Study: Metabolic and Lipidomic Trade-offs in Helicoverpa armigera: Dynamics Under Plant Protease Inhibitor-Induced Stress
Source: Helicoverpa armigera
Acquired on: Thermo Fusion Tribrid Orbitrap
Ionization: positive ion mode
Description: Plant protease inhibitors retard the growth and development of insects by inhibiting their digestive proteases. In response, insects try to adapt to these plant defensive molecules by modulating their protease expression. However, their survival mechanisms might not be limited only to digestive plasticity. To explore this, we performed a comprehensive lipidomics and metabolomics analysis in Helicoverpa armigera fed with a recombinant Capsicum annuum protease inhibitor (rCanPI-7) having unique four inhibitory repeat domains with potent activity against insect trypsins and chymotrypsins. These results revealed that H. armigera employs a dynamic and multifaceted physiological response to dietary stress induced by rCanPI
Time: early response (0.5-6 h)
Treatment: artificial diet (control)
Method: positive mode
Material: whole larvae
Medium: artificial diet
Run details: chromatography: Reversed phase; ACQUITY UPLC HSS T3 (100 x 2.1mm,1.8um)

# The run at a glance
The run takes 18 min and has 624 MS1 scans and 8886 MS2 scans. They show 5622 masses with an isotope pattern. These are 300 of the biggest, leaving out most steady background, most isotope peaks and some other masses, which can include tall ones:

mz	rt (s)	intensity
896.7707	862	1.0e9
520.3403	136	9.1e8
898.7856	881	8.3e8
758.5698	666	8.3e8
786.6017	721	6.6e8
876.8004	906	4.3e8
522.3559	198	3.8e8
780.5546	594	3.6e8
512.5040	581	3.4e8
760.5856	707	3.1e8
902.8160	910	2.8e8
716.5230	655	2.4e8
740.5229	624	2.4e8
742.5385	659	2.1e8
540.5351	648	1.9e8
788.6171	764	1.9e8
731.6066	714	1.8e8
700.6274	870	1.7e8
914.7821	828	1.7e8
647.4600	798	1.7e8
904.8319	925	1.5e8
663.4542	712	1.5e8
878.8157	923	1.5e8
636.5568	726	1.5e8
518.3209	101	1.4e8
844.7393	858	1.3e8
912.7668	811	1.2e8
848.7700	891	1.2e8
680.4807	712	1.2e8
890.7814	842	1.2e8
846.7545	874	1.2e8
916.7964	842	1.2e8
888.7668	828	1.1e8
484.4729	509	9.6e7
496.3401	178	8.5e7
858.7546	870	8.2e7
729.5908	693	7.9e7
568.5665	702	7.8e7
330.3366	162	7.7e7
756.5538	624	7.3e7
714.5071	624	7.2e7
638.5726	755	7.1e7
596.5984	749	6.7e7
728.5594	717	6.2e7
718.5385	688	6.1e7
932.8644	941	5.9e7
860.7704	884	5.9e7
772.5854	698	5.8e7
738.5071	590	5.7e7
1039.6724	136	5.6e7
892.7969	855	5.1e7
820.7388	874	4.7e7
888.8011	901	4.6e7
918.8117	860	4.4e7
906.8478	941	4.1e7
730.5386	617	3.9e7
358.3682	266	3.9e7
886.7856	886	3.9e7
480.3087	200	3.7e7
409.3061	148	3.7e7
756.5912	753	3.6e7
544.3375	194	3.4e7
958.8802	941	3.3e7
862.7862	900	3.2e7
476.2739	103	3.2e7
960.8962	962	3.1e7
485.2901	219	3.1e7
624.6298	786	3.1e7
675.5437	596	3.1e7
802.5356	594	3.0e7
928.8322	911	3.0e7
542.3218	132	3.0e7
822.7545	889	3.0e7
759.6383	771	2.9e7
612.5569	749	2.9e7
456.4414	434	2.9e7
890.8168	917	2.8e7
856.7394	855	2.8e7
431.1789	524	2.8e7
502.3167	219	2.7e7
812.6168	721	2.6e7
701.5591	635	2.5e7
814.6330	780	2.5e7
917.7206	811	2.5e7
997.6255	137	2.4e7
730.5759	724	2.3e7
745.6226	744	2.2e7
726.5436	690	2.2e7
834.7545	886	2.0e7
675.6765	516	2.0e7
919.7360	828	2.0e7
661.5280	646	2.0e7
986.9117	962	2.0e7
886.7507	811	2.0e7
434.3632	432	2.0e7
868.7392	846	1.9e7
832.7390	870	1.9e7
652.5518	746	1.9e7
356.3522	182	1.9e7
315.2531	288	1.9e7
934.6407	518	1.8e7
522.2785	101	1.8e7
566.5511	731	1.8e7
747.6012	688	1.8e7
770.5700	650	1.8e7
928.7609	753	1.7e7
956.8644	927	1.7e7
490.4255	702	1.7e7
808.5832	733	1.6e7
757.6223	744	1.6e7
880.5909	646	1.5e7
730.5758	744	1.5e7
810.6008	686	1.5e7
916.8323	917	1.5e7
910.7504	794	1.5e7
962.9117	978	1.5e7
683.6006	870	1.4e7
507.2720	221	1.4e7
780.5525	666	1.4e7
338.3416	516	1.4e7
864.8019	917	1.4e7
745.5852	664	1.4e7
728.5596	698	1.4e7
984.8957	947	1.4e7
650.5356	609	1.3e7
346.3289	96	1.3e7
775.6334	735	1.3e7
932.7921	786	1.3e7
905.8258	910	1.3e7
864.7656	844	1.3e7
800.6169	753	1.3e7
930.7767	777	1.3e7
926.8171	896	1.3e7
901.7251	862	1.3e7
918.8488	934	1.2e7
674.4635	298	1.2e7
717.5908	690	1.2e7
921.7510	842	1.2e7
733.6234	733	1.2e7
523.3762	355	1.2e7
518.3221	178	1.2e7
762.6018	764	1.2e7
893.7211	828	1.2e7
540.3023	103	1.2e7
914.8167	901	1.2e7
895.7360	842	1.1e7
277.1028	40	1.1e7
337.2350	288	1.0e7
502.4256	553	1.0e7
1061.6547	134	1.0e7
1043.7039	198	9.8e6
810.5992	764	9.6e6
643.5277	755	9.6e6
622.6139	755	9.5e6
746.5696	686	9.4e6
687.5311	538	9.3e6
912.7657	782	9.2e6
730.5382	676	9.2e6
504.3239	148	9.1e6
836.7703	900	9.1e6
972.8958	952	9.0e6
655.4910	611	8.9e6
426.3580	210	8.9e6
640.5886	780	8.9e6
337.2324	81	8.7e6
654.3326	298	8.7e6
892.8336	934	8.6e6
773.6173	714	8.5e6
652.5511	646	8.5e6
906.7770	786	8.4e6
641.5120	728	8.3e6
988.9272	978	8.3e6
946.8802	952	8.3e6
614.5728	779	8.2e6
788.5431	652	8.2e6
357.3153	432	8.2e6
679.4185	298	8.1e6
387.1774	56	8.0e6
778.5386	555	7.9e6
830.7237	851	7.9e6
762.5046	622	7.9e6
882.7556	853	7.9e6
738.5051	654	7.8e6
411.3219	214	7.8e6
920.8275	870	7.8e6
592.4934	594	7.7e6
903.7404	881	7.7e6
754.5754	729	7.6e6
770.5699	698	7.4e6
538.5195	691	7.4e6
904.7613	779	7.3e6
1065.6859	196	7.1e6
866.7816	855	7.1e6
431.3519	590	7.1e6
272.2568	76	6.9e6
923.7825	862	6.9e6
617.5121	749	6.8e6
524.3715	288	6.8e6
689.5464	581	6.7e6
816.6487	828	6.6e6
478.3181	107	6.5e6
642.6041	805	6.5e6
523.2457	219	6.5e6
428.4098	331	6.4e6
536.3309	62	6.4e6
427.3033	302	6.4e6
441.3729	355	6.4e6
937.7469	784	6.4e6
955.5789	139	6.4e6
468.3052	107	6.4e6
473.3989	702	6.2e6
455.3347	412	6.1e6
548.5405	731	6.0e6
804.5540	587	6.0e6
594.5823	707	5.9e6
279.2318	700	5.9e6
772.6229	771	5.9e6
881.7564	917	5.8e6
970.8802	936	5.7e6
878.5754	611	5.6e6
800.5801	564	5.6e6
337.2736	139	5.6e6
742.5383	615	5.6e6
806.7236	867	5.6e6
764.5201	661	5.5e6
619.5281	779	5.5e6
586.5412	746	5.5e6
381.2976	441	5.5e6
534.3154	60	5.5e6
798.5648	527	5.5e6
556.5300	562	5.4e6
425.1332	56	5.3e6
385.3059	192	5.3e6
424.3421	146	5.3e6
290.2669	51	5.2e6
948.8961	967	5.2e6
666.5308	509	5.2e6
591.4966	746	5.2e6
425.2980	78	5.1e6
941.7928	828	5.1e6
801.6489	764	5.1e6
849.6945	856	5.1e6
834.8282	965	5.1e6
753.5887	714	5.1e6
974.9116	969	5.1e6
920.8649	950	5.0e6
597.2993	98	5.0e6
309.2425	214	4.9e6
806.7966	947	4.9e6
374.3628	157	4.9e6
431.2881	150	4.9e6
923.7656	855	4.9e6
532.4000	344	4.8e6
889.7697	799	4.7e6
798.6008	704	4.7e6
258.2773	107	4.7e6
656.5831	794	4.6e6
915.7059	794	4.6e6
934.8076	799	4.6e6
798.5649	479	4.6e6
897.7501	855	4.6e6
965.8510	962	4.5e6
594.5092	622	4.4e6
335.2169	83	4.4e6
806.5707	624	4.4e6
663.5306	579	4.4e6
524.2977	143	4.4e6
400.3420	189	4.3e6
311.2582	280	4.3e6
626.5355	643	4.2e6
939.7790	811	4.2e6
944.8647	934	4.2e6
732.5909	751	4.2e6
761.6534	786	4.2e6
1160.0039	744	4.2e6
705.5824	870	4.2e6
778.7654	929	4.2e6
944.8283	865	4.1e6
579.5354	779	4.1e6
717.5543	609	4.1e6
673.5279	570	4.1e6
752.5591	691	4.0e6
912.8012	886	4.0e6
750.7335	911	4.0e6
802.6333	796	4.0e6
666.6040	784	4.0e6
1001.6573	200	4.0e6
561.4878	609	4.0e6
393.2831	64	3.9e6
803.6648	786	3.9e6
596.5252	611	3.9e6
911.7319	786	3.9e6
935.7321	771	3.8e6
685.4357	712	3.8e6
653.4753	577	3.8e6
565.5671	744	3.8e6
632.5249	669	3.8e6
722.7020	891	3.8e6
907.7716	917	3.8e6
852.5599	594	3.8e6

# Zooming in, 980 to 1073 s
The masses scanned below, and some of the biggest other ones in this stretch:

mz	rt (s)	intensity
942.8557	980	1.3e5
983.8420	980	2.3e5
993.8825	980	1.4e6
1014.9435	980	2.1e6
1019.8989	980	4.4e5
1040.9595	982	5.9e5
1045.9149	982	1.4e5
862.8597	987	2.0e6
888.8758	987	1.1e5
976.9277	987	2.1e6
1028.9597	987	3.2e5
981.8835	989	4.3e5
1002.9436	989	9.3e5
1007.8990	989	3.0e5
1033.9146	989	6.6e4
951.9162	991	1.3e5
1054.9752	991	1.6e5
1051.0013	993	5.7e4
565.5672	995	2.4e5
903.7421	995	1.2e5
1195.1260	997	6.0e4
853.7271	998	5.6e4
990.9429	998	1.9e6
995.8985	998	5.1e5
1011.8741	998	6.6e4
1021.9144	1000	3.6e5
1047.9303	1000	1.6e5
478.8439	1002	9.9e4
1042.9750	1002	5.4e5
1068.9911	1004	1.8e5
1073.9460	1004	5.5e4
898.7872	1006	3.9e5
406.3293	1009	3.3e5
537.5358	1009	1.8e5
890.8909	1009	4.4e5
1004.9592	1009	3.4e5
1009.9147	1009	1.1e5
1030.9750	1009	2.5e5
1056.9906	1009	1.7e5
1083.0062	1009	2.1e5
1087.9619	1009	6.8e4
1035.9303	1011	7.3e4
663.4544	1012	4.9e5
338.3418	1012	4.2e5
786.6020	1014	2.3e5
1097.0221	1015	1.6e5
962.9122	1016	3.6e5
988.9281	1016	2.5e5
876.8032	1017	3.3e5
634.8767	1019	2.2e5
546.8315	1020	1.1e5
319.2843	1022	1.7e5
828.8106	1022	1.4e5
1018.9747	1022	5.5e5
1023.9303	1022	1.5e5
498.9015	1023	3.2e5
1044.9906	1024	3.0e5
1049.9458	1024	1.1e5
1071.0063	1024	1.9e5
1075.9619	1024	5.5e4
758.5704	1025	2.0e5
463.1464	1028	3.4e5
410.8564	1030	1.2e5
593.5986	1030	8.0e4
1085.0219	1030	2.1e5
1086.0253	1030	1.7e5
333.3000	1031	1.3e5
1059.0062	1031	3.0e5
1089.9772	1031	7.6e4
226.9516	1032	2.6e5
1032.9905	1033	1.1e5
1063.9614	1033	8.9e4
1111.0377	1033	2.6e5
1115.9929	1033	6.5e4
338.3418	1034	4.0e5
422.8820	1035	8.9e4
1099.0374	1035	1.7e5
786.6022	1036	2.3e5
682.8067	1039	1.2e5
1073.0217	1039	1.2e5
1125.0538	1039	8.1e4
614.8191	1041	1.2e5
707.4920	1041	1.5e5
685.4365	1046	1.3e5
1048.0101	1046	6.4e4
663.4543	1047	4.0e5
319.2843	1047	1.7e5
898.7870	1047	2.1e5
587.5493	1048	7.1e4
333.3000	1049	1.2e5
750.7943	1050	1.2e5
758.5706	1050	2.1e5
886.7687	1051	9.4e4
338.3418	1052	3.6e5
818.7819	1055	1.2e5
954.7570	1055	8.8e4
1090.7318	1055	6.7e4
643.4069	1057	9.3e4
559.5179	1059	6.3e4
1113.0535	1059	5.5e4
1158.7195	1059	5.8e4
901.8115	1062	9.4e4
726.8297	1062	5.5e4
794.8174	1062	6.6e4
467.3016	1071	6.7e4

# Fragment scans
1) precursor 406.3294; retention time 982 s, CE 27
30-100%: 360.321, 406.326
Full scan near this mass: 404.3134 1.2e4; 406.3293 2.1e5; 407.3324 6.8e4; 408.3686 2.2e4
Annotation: Tentative composition C23H45NNaO3+. A better scan would help confirm this. Estimated probability 0.84.
Peaks:
  m/z 360.321 C22H43NNaO+ (loss of CH2O2)
  m/z 406.326 C23H45NNaO3+ (precursor)
Candidates for C23H45NO3 [M+Na]+, with the chance of each:
  Serinolamide A, CCCCCCCCCCCCCC=CCCC(=O)N(C)C(CO)COC (0.19)
  11-(dodecanoylamino)undecanoic acid, CCCCCCCCCCCC(=O)NCCCCCCCCCCC(=O)O (0.03)
  something else (0.78)

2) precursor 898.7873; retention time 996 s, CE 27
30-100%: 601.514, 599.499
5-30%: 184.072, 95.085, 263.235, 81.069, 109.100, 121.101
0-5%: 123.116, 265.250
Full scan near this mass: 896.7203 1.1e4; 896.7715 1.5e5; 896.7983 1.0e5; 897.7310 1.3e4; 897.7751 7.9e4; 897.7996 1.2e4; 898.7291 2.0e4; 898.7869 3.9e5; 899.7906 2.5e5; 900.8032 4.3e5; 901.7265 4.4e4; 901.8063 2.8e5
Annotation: C57H104NO6+; most likely C57H100O6 as [M+NH4]+. No structure assigned. Estimated probability 0.98.
Peaks:
  m/z 81.069 C6H9+
  m/z 95.085 C7H11+
  m/z 109.100 C8H13+
  m/z 121.101 C9H13+
  m/z 123.116 C9H15+
  m/z 263.235 C18H31O+
  m/z 265.250 C18H33O+
  m/z 599.499 C39H67O4+
  m/z 601.514 C39H69O4+

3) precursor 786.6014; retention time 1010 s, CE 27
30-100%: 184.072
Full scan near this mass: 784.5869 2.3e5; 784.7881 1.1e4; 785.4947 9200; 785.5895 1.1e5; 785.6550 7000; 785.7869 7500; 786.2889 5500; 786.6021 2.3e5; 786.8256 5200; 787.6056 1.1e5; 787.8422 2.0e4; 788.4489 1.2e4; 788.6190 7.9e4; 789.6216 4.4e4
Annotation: Composition C44H85NO8P+; not identified further. Estimated probability 1.00.
Peaks:
  m/z 184.072 C5H15NO4P+

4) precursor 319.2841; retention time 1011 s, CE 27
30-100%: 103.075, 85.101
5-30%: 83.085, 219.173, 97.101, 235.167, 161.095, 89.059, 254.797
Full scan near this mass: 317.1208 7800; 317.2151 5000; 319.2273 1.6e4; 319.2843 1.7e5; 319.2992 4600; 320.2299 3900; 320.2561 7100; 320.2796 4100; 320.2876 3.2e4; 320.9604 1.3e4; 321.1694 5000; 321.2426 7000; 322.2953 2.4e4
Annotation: C18H39O4+; most likely C18H38O4 as [M+H]+. No structure assigned. Estimated probability 0.94.
Peaks:
  m/z 83.085 C6H11+
  m/z 85.101 C6H13+
  m/z 97.101 C7H13+
  m/z 103.075 C5H11O2+
Candidates for C18H38O4 [M+H]+, with the chance of each:
  1-[2-[2-(2-methoxyethoxy)ethoxy]ethoxy]undecane, CCCCCCCCCCCOCCOCCOCCOC (0.11)
  something else (0.89)

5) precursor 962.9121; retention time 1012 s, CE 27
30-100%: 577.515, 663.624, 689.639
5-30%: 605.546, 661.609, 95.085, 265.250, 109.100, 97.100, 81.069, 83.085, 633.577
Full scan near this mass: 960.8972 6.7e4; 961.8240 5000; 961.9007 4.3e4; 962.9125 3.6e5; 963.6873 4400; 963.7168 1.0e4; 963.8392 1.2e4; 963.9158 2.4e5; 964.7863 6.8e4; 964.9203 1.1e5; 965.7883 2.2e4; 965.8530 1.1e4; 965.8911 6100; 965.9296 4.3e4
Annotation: [M+NH4]+ of TG 58:1, C61H116O6 (rule-based lipid annotation). Only the total of carbons and double bonds is known.
Peaks:
  m/z 81.069 C6H9+
  m/z 83.085 C6H11+
  m/z 95.085 C7H11+
  m/z 97.100 C7H13+
  m/z 109.100 C8H13+
  m/z 265.250 C18H33O+
  m/z 577.515 C37H69O4+
  m/z 605.546 C39H73O4+
  m/z 633.577 C41H77O4+
  m/z 661.609 C43H81O4+
  m/z 663.624 C43H83O4+
  m/z 689.639 C45H85O4+

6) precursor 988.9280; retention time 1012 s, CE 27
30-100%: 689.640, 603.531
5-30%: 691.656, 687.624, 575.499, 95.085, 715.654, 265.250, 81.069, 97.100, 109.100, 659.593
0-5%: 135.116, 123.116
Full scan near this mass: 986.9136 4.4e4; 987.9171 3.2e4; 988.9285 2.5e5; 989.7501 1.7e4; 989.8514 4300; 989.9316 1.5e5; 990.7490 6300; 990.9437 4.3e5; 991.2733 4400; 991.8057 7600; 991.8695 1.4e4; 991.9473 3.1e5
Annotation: [M+NH4]+ of TG 60:2, C63H118O6 (rule-based lipid annotation). Sum composition; the individual chains are not resolved.
Peaks:
  m/z 81.069 C6H9+
  m/z 95.085 C7H11+
  m/z 97.100 C7H13+
  m/z 109.100 C8H13+
  m/z 123.116 C9H15+
  m/z 135.116 C10H15+
  m/z 265.250 C18H33O+
  m/z 575.499 C37H67O4+
  m/z 603.531 C39H71O4+
  m/z 659.593 C43H79O4+
  m/z 687.624 C45H83O4+
  m/z 689.640 C45H85O4+
  m/z 691.656 C45H87O4+
  m/z 715.654 C47H87O4+

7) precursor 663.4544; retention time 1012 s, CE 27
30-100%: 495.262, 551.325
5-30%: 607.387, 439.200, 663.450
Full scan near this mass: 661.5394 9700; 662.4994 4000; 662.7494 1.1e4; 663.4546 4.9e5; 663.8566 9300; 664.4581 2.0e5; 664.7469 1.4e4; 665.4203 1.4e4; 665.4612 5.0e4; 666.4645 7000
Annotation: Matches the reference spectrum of Tris(2,4-di-tert-butylphenyl)phosphate. Formula C42H63O4P, ion [M+H]+, structure CC(C)(C)c1ccc(OP(=O)(Oc2ccc(C(C)(C)C)cc2C(C)(C)C)Oc2ccc(C(C)(C)C)cc2C(C)(C)C)c(C(C)(C)C)c1. Isomers are not excluded.
Peaks:
  m/z 439.200 C26H32O4P+
  m/z 495.262 C30H40O4P+
  m/z 551.325 C34H48O4P+
  m/z 607.387 C38H56O4P+ (loss of C4H8)
  m/z 663.450 C42H64O4P+ (precursor)

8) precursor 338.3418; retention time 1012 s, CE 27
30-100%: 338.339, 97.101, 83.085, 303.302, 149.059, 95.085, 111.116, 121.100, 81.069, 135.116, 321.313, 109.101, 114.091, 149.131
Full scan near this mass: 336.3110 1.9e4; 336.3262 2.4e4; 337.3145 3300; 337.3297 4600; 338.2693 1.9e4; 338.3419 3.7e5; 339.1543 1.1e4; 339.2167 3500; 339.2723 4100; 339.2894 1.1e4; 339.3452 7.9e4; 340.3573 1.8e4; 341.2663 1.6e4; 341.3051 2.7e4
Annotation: Tentative: FA 22:1 amide (C22H43NO, [M+H]+). The chain is known only by its carbons and double bonds.
Peaks:
  m/z 81.069 C6H9+
  m/z 83.085 C6H11+
  m/z 95.085 C7H11+
  m/z 97.101 C7H13+
  m/z 109.101 C8H13+
  m/z 111.116 C8H15+
  m/z 114.091 C6H12NO+
  m/z 121.100 C9H13+
  m/z 135.116 C10H15+
  m/z 149.131 C11H17+
  m/z 303.302 C22H39+ (loss of H2O + NH3)
  m/z 321.313 C22H41O+ (loss of NH3)
  m/z 338.339 C22H44NO+ (precursor)

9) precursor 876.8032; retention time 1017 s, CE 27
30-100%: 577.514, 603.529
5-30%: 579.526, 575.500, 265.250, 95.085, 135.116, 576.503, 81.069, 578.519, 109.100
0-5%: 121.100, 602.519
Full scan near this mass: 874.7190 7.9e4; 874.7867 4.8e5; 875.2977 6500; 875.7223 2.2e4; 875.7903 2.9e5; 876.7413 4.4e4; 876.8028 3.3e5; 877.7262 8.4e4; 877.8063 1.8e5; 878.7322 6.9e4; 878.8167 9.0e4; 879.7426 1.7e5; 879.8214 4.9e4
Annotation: Lipid: TG 52:2 (C55H102O6, [M+NH4]+).
Peaks:
  m/z 81.069 C6H9+
  m/z 95.085 C7H11+
  m/z 109.100 C8H13+
  m/z 121.100 C9H13+
  m/z 135.116 C10H15+
  m/z 265.250 C18H33O+
  m/z 575.500 C37H67O4+
  m/z 577.514 C37H69O4+
  m/z 603.529 C39H71O4+

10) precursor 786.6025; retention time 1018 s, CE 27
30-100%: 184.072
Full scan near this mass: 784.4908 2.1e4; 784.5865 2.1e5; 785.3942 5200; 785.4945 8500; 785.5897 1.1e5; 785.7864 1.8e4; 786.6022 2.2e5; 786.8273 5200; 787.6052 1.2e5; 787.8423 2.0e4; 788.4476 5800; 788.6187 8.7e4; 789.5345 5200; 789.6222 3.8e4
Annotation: Composition C44H85NO8P+; not identified further. Estimated probability 1.00. Class: Glycerophospholipids.
Peaks:
  m/z 184.072 C5H15NO4P+

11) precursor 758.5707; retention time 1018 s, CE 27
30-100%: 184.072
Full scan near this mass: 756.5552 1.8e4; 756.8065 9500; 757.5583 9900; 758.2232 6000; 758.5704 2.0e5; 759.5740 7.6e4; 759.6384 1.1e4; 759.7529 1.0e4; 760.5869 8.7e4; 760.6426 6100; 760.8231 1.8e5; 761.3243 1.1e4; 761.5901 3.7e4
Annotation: Level 3: PC 34:2 | C42H80NO8P | [M+H]+. Sum composition; the individual chains are not resolved.
Peaks:
  m/z 184.072 C5H15NO4P+

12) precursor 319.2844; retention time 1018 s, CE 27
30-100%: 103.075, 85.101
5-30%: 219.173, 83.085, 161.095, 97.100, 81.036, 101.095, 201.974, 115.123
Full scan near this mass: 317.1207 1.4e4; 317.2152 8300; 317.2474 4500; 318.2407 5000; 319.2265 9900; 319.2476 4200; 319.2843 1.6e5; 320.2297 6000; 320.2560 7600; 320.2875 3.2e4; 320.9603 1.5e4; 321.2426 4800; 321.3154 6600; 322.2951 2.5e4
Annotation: C18H39O4+; most likely C18H38O4 as [M+H]+. No structure assigned. Estimated probability 0.93. Class: Organooxygen compounds.
Peaks:
  m/z 83.085 C6H11+
  m/z 85.101 C6H13+
  m/z 97.100 C7H13+
  m/z 101.095 C6H13O+
  m/z 103.075 C5H11O2+
Candidates for C18H38O4 [M+H]+, with the chance of each:
  1-[2-[2-(2-methoxyethoxy)ethoxy]ethoxy]undecane, CCCCCCCCCCCOCCOCCOCCOC (0.11)
  something else (0.89)

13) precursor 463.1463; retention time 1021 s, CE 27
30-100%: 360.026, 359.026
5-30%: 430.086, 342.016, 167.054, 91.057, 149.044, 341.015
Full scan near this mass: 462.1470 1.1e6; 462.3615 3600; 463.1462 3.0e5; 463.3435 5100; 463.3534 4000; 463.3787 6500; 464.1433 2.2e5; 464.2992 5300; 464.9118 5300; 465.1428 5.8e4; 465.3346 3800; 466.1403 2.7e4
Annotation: Likely siloxane background ion. Estimated probability 0.95.

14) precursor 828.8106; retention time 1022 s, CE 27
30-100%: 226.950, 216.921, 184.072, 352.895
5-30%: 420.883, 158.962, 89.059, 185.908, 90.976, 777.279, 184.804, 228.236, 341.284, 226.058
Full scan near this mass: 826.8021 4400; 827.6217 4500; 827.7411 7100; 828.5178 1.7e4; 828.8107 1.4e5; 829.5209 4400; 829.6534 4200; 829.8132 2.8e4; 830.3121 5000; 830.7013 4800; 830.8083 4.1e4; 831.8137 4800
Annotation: Likely salt cluster ion: C11H11O22ClNa13+. Estimated probability 0.66.

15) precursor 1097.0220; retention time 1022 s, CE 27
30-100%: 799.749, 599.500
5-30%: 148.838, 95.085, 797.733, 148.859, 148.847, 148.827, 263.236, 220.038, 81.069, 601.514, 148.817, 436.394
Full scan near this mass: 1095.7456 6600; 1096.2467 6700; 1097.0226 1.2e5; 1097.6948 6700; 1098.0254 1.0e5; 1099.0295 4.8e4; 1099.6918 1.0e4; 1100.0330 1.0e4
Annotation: Tentative composition C71H134NO6+.
Peaks:
  m/z 81.069 C6H9+
  m/z 95.085 C7H11+
  m/z 263.236 C18H31O+
  m/z 797.733 C53H97O4+
  m/z 799.749 C53H99O4+

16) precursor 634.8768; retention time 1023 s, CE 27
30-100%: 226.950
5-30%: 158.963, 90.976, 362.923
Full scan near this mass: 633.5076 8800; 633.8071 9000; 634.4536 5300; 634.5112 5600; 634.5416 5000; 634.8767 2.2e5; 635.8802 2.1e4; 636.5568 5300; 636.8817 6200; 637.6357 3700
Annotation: Likely salt cluster ion. Estimated probability 0.80.

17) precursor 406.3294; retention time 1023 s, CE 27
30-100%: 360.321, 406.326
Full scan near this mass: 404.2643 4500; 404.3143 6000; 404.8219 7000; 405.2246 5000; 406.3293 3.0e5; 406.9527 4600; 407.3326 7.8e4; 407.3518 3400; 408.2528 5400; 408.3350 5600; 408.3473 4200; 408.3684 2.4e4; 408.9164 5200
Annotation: Tentative composition C23H45NNaO3+. A better scan would help confirm this. Estimated probability 0.84.
Peaks:
  m/z 360.321 C22H43NNaO+ (loss of CH2O2)
  m/z 406.326 C23H45NNaO3+ (precursor)
Candidates for C23H45NO3 [M+Na]+, with the chance of each:
  Serinolamide A, CCCCCCCCCCCCCC=CCCC(=O)N(C)C(CO)COC (0.13)
  11-(dodecanoylamino)undecanoic acid, CCCCCCCCCCCC(=O)NCCCCCCCCCCC(=O)O (0.03)
  something else (0.84)

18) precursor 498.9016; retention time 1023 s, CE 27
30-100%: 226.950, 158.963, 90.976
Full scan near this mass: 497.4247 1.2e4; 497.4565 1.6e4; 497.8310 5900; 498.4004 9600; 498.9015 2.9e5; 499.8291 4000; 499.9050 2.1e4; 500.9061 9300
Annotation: Likely salt cluster ion. Estimated probability 0.96.

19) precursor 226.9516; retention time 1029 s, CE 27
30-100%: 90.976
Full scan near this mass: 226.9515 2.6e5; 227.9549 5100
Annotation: Likely salt cluster ion. A better scan would help confirm this. Estimated probability 0.95.

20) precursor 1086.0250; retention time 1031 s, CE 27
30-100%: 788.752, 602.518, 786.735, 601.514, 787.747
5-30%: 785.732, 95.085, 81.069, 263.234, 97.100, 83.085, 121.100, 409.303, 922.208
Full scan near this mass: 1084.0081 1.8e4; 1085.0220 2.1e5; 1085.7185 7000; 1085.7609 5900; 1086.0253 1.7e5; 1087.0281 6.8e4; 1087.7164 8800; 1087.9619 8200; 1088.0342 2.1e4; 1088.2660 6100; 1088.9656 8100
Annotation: Composition C70H134NO6+; not identified further. The selected precursor is its M+1 isotope peak.

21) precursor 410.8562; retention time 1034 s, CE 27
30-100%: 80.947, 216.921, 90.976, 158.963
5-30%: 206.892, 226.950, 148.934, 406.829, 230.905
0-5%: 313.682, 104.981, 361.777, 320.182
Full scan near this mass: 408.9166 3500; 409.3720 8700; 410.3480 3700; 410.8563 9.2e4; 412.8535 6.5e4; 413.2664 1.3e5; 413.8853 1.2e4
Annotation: Likely inorganic or metal-containing ion. Estimated probability 0.80.

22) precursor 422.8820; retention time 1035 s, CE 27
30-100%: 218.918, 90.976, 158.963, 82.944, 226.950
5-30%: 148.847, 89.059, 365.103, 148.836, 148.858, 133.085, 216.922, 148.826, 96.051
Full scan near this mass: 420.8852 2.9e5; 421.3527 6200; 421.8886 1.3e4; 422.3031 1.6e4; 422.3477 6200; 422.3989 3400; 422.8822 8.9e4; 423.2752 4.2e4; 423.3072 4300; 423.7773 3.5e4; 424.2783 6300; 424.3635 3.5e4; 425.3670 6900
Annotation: Likely inorganic or metal-containing ion. Estimated probability 0.80.

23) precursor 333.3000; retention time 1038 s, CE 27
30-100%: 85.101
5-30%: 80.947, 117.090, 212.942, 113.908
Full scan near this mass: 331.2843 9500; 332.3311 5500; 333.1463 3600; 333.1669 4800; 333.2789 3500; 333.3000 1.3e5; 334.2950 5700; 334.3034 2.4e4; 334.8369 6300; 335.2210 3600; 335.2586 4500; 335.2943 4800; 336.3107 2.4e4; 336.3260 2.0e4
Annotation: Composition C19H41O4+; not identified further. Estimated probability 0.91.
Peaks:
  m/z 85.101 C6H13+
  m/z 117.090 C6H13O2+
Candidates for C19H40O4 [M+H]+, with the chance of each:
  2-[2-(2-decoxypropoxy)propoxy]propan-1-ol, CCCCCCCCCCOC(C)COC(C)COC(C)CO (0.07)
  2-[2-(2-tridecoxyethoxy)ethoxy]ethanol, CCCCCCCCCCCCCOCCOCCOCCO (0.05)
  2-[2-[2-(2-propylheptoxy)propoxy]propoxy]propan-1-ol, CCCCCC(CCC)COC(C)COC(C)COC(C)CO (0.04)
  something else (0.84)

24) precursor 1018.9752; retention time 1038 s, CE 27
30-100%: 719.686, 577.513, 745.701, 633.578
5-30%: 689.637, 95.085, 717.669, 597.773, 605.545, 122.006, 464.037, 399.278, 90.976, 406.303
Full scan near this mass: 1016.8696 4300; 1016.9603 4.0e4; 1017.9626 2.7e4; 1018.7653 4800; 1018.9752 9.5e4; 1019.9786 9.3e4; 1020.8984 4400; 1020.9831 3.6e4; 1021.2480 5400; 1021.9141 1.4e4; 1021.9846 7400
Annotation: [M+NH4]+ of TG 62:1, C65H124O6 (rule-based lipid annotation).
Peaks:
  m/z 95.085 C7H11+
  m/z 577.513 C37H69O4+
  m/z 605.545 C39H73O4+
  m/z 633.578 C41H77O4+
  m/z 717.669 C47H89O4+
  m/z 719.686 C47H91O4+
  m/z 745.701 C49H93O4+

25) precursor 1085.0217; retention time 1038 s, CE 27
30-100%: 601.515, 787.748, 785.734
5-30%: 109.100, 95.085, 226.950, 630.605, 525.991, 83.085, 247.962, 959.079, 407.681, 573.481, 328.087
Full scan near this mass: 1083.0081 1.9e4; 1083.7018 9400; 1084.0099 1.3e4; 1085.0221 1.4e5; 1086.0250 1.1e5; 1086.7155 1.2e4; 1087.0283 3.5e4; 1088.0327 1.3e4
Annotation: Tentative composition C70H134NO6+.
Peaks:
  m/z 83.085 C6H11+
  m/z 95.085 C7H11+
  m/z 109.100 C8H13+
  m/z 601.515 C39H69O4+
  m/z 785.734 C52H97O4+
  m/z 787.748 C52H99O4+

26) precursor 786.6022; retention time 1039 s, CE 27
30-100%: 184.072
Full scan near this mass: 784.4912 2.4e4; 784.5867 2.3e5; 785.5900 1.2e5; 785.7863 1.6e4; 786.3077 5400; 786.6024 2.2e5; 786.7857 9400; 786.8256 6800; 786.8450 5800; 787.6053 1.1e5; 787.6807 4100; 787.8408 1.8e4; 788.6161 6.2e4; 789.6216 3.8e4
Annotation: Composition C44H85NO8P+; not identified further. Estimated probability 1.00. Class: Glycerophospholipids.
Peaks:
  m/z 184.072 C5H15NO4P+

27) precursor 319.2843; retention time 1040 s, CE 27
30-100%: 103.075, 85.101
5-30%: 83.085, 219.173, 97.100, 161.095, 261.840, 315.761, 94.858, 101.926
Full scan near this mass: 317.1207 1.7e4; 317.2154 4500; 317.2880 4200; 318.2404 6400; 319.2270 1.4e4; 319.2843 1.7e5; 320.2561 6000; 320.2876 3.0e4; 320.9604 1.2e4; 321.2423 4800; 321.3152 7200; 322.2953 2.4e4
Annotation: C18H39O4+; most likely C18H38O4 as [M+H]+. No structure assigned. Estimated probability 0.93. Class: Organooxygen compounds.
Peaks:
  m/z 83.085 C6H11+
  m/z 85.101 C6H13+
  m/z 97.100 C7H13+
  m/z 103.075 C5H11O2+
Candidates for C18H38O4 [M+H]+, with the chance of each:
  1-[2-[2-(2-methoxyethoxy)ethoxy]ethoxy]undecane, CCCCCCCCCCCOCCOCCOCCOC (0.11)
  something else (0.89)

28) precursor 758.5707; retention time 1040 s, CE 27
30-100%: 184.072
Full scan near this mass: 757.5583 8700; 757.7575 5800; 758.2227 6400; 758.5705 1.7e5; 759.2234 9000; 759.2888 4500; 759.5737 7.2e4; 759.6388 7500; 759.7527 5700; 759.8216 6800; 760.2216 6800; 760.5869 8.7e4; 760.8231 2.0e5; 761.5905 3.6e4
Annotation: [M+H]+ of PC 34:2, C42H80NO8P. Estimated probability 0.90.
Peaks:
  m/z 184.072 C5H15NO4P+

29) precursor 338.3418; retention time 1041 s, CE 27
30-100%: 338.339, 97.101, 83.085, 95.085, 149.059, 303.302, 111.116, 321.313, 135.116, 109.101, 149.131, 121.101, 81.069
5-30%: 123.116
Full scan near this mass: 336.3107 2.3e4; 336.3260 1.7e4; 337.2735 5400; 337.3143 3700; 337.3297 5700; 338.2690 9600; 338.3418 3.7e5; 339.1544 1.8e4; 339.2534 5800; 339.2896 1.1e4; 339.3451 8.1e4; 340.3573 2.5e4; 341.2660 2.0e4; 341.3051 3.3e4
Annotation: Composition C22H44NO+; not identified further. Estimated probability 1.00. Class: Fatty Acyls.
Peaks:
  m/z 81.069 C6H9+
  m/z 83.085 C6H11+
  m/z 95.085 C7H11+
  m/z 97.101 C7H13+
  m/z 109.101 C8H13+
  m/z 111.116 C8H15+
  m/z 121.101 C9H13+
  m/z 123.116 C9H15+
  m/z 135.116 C10H15+
  m/z 149.131 C11H17+
  m/z 303.302 C22H39+ (loss of H2O + NH3)
  m/z 321.313 C22H41O+ (loss of NH3)
  m/z 338.339 C22H44NO+ (precursor)

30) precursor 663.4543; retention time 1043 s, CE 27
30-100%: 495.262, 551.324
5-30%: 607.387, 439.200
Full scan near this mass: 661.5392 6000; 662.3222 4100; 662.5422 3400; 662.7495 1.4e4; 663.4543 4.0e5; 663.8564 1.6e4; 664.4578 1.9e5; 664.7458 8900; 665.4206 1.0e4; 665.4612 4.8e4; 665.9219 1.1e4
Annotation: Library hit: Tris(2,4-di-tert-butylphenyl)phosphate; C42H63O4P; [M+H]+; CC(C)(C)c1ccc(OP(=O)(Oc2ccc(C(C)(C)C)cc2C(C)(C)C)Oc2ccc(C(C)(C)C)cc2C(C)(C)C)c(C(C)(C)C)c1.
Peaks:
  m/z 439.200 C26H32O4P+
  m/z 495.262 C30H40O4P+
  m/z 551.324 C34H48O4P+
  m/z 607.387 C38H56O4P+ (loss of C4H8)

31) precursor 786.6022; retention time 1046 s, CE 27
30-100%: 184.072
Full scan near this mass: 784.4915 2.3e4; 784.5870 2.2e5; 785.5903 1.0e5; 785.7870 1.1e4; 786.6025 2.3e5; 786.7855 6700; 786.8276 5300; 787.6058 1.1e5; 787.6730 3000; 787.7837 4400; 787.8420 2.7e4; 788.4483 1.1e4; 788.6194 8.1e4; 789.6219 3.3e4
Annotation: Composition C44H85NO8P+; not identified further. Estimated probability 1.00.
Peaks:
  m/z 184.072 C5H15NO4P+

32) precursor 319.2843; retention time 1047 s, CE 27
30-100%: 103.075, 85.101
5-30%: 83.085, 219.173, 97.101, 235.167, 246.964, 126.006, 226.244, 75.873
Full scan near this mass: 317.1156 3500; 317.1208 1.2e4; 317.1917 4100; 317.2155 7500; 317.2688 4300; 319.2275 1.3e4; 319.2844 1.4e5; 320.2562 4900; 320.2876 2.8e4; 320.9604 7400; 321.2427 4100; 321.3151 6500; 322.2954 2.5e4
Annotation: C18H39O4+; most likely C18H38O4 as [M+H]+. No structure assigned. Estimated probability 0.93. Class: Organooxygen compounds.
Peaks:
  m/z 83.085 C6H11+
  m/z 85.101 C6H13+
  m/z 97.101 C7H13+
  m/z 103.075 C5H11O2+
Candidates for C18H38O4 [M+H]+, with the chance of each:
  1-[2-[2-(2-methoxyethoxy)ethoxy]ethoxy]undecane, CCCCCCCCCCCOCCOCCOCCOC (0.11)
  something else (0.89)

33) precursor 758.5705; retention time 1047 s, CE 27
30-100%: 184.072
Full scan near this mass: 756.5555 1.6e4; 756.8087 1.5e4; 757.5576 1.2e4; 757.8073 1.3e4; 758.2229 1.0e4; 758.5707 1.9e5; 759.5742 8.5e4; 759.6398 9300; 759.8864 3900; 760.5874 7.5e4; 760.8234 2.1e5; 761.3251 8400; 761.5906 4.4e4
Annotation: [M+H]+ of PC 34:2, C42H80NO8P. Estimated probability 0.99.
Peaks:
  m/z 184.072 C5H15NO4P+

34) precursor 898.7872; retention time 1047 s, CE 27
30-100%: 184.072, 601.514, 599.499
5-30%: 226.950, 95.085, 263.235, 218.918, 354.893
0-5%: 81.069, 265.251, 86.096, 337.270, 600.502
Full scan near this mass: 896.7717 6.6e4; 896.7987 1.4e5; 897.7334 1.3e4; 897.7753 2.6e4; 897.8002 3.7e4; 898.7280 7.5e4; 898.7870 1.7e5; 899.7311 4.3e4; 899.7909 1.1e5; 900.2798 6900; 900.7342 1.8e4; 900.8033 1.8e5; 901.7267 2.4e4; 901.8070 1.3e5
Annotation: [M+NH4]+ of TG 54:5, C57H100O6 (rule-based lipid annotation). Only the total of carbons and double bonds is known.
Peaks:
  m/z 81.069 C6H9+
  m/z 95.085 C7H11+
  m/z 263.235 C18H31O+
  m/z 265.251 C18H33O+
  m/z 599.499 C39H67O4+
  m/z 601.514 C39H69O4+

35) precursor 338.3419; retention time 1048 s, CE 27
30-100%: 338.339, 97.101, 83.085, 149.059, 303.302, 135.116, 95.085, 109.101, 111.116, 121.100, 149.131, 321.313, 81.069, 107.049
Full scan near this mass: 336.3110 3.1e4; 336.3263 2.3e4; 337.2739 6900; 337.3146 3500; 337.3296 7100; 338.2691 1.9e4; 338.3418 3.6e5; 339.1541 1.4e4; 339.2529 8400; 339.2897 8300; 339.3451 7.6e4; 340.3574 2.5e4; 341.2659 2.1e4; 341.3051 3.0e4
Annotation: C22H43NO, seen as [M+H]+: FA 22:1 amide. Double-bond position and branching are not determined.
Peaks:
  m/z 81.069 C6H9+
  m/z 83.085 C6H11+
  m/z 95.085 C7H11+
  m/z 97.101 C7H13+
  m/z 109.101 C8H13+
  m/z 111.116 C8H15+
  m/z 121.100 C9H13+
  m/z 135.116 C10H15+
  m/z 149.131 C11H17+
  m/z 303.302 C22H39+ (loss of H2O + NH3)
  m/z 321.313 C22H41O+ (loss of NH3)
  m/z 338.339 C22H44NO+ (precursor)

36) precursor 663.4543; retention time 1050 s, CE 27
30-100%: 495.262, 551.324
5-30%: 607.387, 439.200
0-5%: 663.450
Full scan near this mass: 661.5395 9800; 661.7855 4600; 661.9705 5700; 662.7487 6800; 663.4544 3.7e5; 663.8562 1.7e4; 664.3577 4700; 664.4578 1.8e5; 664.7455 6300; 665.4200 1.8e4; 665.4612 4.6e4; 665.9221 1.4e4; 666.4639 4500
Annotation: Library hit: Tris(2,4-di-tert-butylphenyl)phosphate; C42H63O4P; [M+H]+; P(=O)(Oc1ccc(C(C)(C)C)cc1C(C)(C)C)(Oc1ccc(C(C)(C)C)cc1C(C)(C)C)Oc1ccc(C(C)(C)C)cc1C(C)(C)C. Regioisomers cannot be ruled out by MS2.
Peaks:
  m/z 439.200 C26H32O4P+
  m/z 495.262 C30H40O4P+
  m/z 551.324 C34H48O4P+
  m/z 607.387 C38H56O4P+ (loss of C4H8)
  m/z 663.450 C42H64O4P+ (precursor)

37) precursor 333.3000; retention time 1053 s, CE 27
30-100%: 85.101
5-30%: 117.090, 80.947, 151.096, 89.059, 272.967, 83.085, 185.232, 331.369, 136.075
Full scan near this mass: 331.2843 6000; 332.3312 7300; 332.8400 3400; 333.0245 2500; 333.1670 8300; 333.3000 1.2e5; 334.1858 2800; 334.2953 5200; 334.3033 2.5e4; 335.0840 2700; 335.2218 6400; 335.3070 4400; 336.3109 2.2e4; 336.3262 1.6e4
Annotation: C19H41O4+; most likely C19H40O4 as [M+H]+. No structure assigned. Estimated probability 0.94.
Peaks:
  m/z 83.085 C6H11+
  m/z 85.101 C6H13+
  m/z 117.090 C6H13O2+
  m/z 151.096 C6H15O4+
Candidates for C19H40O4 [M+H]+, with the chance of each:
  1-[1-(1-decoxypropan-2-yloxy)propan-2-yloxy]propan-2-ol, CCCCCCCCCCOCC(C)OCC(C)OCC(C)O (0.26)
  2-[2-(2-tridecoxyethoxy)ethoxy]ethanol, CCCCCCCCCCCCCOCCOCCOCCO (0.11)
  CC(CO)OCC(C)OCC(C)OC(C)(C)C(C)CC(C)(C)C (0.03)
  something else (0.60)

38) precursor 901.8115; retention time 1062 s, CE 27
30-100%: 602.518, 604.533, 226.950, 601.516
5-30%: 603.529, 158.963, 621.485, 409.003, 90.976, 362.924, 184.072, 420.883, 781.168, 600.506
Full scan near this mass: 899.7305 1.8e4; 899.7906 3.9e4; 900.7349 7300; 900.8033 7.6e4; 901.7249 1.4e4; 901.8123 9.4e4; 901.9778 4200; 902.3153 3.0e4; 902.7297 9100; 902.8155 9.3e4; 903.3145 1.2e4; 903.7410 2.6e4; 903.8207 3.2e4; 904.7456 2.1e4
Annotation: No confident formula. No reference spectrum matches.

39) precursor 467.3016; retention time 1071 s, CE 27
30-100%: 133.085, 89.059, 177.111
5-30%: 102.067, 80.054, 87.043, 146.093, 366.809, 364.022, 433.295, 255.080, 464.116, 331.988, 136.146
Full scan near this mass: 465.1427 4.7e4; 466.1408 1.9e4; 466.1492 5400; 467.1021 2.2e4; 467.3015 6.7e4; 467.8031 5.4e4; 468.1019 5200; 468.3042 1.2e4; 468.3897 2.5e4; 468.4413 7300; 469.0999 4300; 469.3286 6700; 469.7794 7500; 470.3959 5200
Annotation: Fragments with one fitting formula: 133.085 C6H13O3+, 89.059 C4H9O2+, 87.043 C4H7O2+. Possible markers: 133.085 (polyethylene glycol unit), 89.059 (polyethylene glycol unit). Tentative formulas, best first: C26H43O7+, score 0.15. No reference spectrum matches. The spectrum may be mixed.

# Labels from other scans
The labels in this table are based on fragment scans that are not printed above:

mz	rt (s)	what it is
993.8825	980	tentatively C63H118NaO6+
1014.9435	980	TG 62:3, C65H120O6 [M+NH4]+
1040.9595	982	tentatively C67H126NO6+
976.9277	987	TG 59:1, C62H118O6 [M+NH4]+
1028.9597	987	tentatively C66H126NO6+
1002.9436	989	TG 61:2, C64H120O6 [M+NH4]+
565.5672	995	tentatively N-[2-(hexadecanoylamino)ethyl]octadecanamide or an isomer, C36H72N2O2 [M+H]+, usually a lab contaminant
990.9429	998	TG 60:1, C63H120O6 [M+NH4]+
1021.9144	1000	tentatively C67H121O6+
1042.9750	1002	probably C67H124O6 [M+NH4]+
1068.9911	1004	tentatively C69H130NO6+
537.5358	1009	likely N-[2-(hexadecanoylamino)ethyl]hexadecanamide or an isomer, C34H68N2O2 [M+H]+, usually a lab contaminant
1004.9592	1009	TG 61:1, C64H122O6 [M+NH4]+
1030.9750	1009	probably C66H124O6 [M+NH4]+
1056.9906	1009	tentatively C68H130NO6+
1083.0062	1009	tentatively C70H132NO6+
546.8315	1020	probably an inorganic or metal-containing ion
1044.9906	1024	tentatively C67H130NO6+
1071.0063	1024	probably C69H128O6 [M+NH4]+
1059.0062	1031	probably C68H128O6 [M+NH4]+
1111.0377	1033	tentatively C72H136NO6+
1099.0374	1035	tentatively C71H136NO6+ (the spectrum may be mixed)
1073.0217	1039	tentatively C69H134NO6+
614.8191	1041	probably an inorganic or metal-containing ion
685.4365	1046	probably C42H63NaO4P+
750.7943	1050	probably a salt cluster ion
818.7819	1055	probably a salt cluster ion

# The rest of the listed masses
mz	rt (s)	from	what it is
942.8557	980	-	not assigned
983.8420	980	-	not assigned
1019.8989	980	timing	probably [M+Na]+ of the molecule that gives 1014.9435 (TG 62:3)
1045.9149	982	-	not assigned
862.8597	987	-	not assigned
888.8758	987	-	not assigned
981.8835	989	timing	probably [M+Na]+ of the molecule that gives 976.9277 (TG 59:1)
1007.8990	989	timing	probably [M+Na]+ of the molecule that gives 1002.9436 (TG 61:2)
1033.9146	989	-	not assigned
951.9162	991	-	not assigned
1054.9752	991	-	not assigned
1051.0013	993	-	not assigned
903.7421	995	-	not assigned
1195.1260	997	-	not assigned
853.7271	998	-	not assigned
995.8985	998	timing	probably [M+Na]+ of the molecule that gives 990.9429 (TG 60:1)
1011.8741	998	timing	probably [M+K]+ of the molecule that gives 990.9429 (TG 60:1)
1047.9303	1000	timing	probably [M+Na]+ of the molecule that gives 1042.9750 (C67H124O6)
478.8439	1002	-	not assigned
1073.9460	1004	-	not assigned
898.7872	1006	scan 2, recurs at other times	probably C57H100O6 [M+NH4]+ (perhaps background, or a peak's tail)
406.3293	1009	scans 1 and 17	tentatively C23H45NNaO3+
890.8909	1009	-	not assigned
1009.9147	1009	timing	probably [M+Na]+ of the molecule that gives 1004.9592 (TG 61:1)
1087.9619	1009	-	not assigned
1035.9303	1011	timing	probably [M+Na]+ of the molecule that gives 1030.9750 (C66H124O6)
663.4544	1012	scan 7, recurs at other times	putatively Tris(2,4-di-tert-butylphenyl)phosphate, C42H63O4P [M+H]+, usually a lab contaminant (perhaps background, or a peak's tail)
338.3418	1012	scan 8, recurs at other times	tentatively FA 22:1 amide or an isomer, C22H43NO [M+H]+, usually a lab contaminant (perhaps background, or a peak's tail)
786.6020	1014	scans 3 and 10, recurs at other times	C44H85NO8P+ (perhaps background, or a peak's tail)
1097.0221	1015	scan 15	tentatively C71H134NO6+
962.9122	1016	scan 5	TG 58:1, C61H116O6 [M+NH4]+
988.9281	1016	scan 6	TG 60:2, C63H118O6 [M+NH4]+
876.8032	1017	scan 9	TG 52:2, C55H102O6 [M+NH4]+
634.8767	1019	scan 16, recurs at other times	probably a salt cluster ion (perhaps background, or a peak's tail)
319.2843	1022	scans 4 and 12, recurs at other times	probably C18H38O4 [M+H]+ (perhaps background, or a peak's tail)
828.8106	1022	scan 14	probably a salt cluster ion
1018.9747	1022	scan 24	TG 62:1, C65H124O6 [M+NH4]+
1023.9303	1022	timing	probably [M+Na]+ of the molecule that gives 1018.9747 (TG 62:1)
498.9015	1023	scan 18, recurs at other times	probably a salt cluster ion (perhaps background, or a peak's tail)
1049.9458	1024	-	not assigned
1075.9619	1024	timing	probably [M+Na]+ of the molecule that gives 1071.0063 (C69H128O6)
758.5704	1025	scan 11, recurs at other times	PC 34:2, C42H80NO8P [M+H]+ (perhaps background, or a peak's tail)
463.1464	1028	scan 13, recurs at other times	probably a siloxane background ion (perhaps background, or a peak's tail)
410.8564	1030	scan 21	probably an inorganic or metal-containing ion
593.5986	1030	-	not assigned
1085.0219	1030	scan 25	tentatively C70H134NO6+
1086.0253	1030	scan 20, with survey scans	probably an isotope peak of 1085.0219
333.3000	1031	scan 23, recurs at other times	C19H41O4+ (perhaps background, or a peak's tail)
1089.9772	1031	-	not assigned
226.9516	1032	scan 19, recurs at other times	probably a salt cluster ion (perhaps background, or a peak's tail)
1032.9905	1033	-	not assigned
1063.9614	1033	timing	probably [M+Na]+ of the molecule that gives 1059.0062 (C68H128O6)
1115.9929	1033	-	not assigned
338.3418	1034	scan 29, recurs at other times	C22H44NO+ (perhaps background, or a peak's tail)
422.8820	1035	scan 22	probably an inorganic or metal-containing ion
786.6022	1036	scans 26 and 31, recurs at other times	C44H85NO8P+ (perhaps background, or a peak's tail)
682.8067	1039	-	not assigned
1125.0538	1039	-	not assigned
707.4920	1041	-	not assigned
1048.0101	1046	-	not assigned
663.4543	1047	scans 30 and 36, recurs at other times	putatively Tris(2,4-di-tert-butylphenyl)phosphate, C42H63O4P [M+H]+, usually a lab contaminant (perhaps background, or a peak's tail)
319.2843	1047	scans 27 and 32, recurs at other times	probably C18H38O4 [M+H]+ (perhaps background, or a peak's tail)
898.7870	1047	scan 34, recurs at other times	TG 54:5, C57H100O6 [M+NH4]+ (perhaps background, or a peak's tail)
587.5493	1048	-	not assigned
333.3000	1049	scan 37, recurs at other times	probably C19H40O4 [M+H]+ (perhaps background, or a peak's tail)
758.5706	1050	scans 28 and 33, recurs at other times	PC 34:2, C42H80NO8P [M+H]+ (perhaps background, or a peak's tail)
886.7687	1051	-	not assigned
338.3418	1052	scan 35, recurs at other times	putatively FA 22:1 amide, C22H43NO [M+H]+, usually a lab contaminant (perhaps background, or a peak's tail)
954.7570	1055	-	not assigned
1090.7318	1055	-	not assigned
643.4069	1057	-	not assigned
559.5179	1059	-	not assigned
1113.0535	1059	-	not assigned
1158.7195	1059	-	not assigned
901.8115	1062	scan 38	not assigned
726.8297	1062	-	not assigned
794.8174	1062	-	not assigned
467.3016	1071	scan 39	not assigned

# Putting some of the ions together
- At 980 s, 2 masses probably come from one molecule, TG 62:3 (C65H120O6): 1014.9435 [M+NH4]+ and 1019.8989 [M+Na]+.
- At 987 s, 2 masses probably come from one molecule, TG 59:1 (C62H118O6): 976.9277 [M+NH4]+ and 981.8835 [M+Na]+.
- At 989 s, 2 masses probably come from one molecule, TG 61:2 (C64H120O6): 1002.9436 [M+NH4]+ and 1007.8990 [M+Na]+.
- At 998 s, 3 masses probably come from one molecule, TG 60:1 (C63H120O6): 990.9429 [M+NH4]+, 995.8985 [M+Na]+ and 1011.8741 [M+K]+.
- At 1002 s, 2 masses probably come from one molecule, C67H124O6: 1042.9750 [M+NH4]+ and 1047.9303 [M+Na]+.
- At 1009 s, 2 masses probably come from one molecule, TG 61:1 (C64H122O6): 1004.9592 [M+NH4]+ and 1009.9147 [M+Na]+.
- At 1009 s, 2 masses probably come from one molecule, C66H124O6: 1030.9750 [M+NH4]+ and 1035.9303 [M+Na]+.
- At 1022 s, 2 masses probably come from one molecule, TG 62:1 (C65H124O6): 1018.9747 [M+NH4]+ and 1023.9303 [M+Na]+.
- At 1024 s, 2 masses probably come from one molecule, C69H128O6: 1071.0063 [M+NH4]+ and 1075.9619 [M+Na]+.
- At 1031 s, 2 masses probably come from one molecule, C68H128O6: 1059.0062 [M+NH4]+ and 1063.9614 [M+Na]+.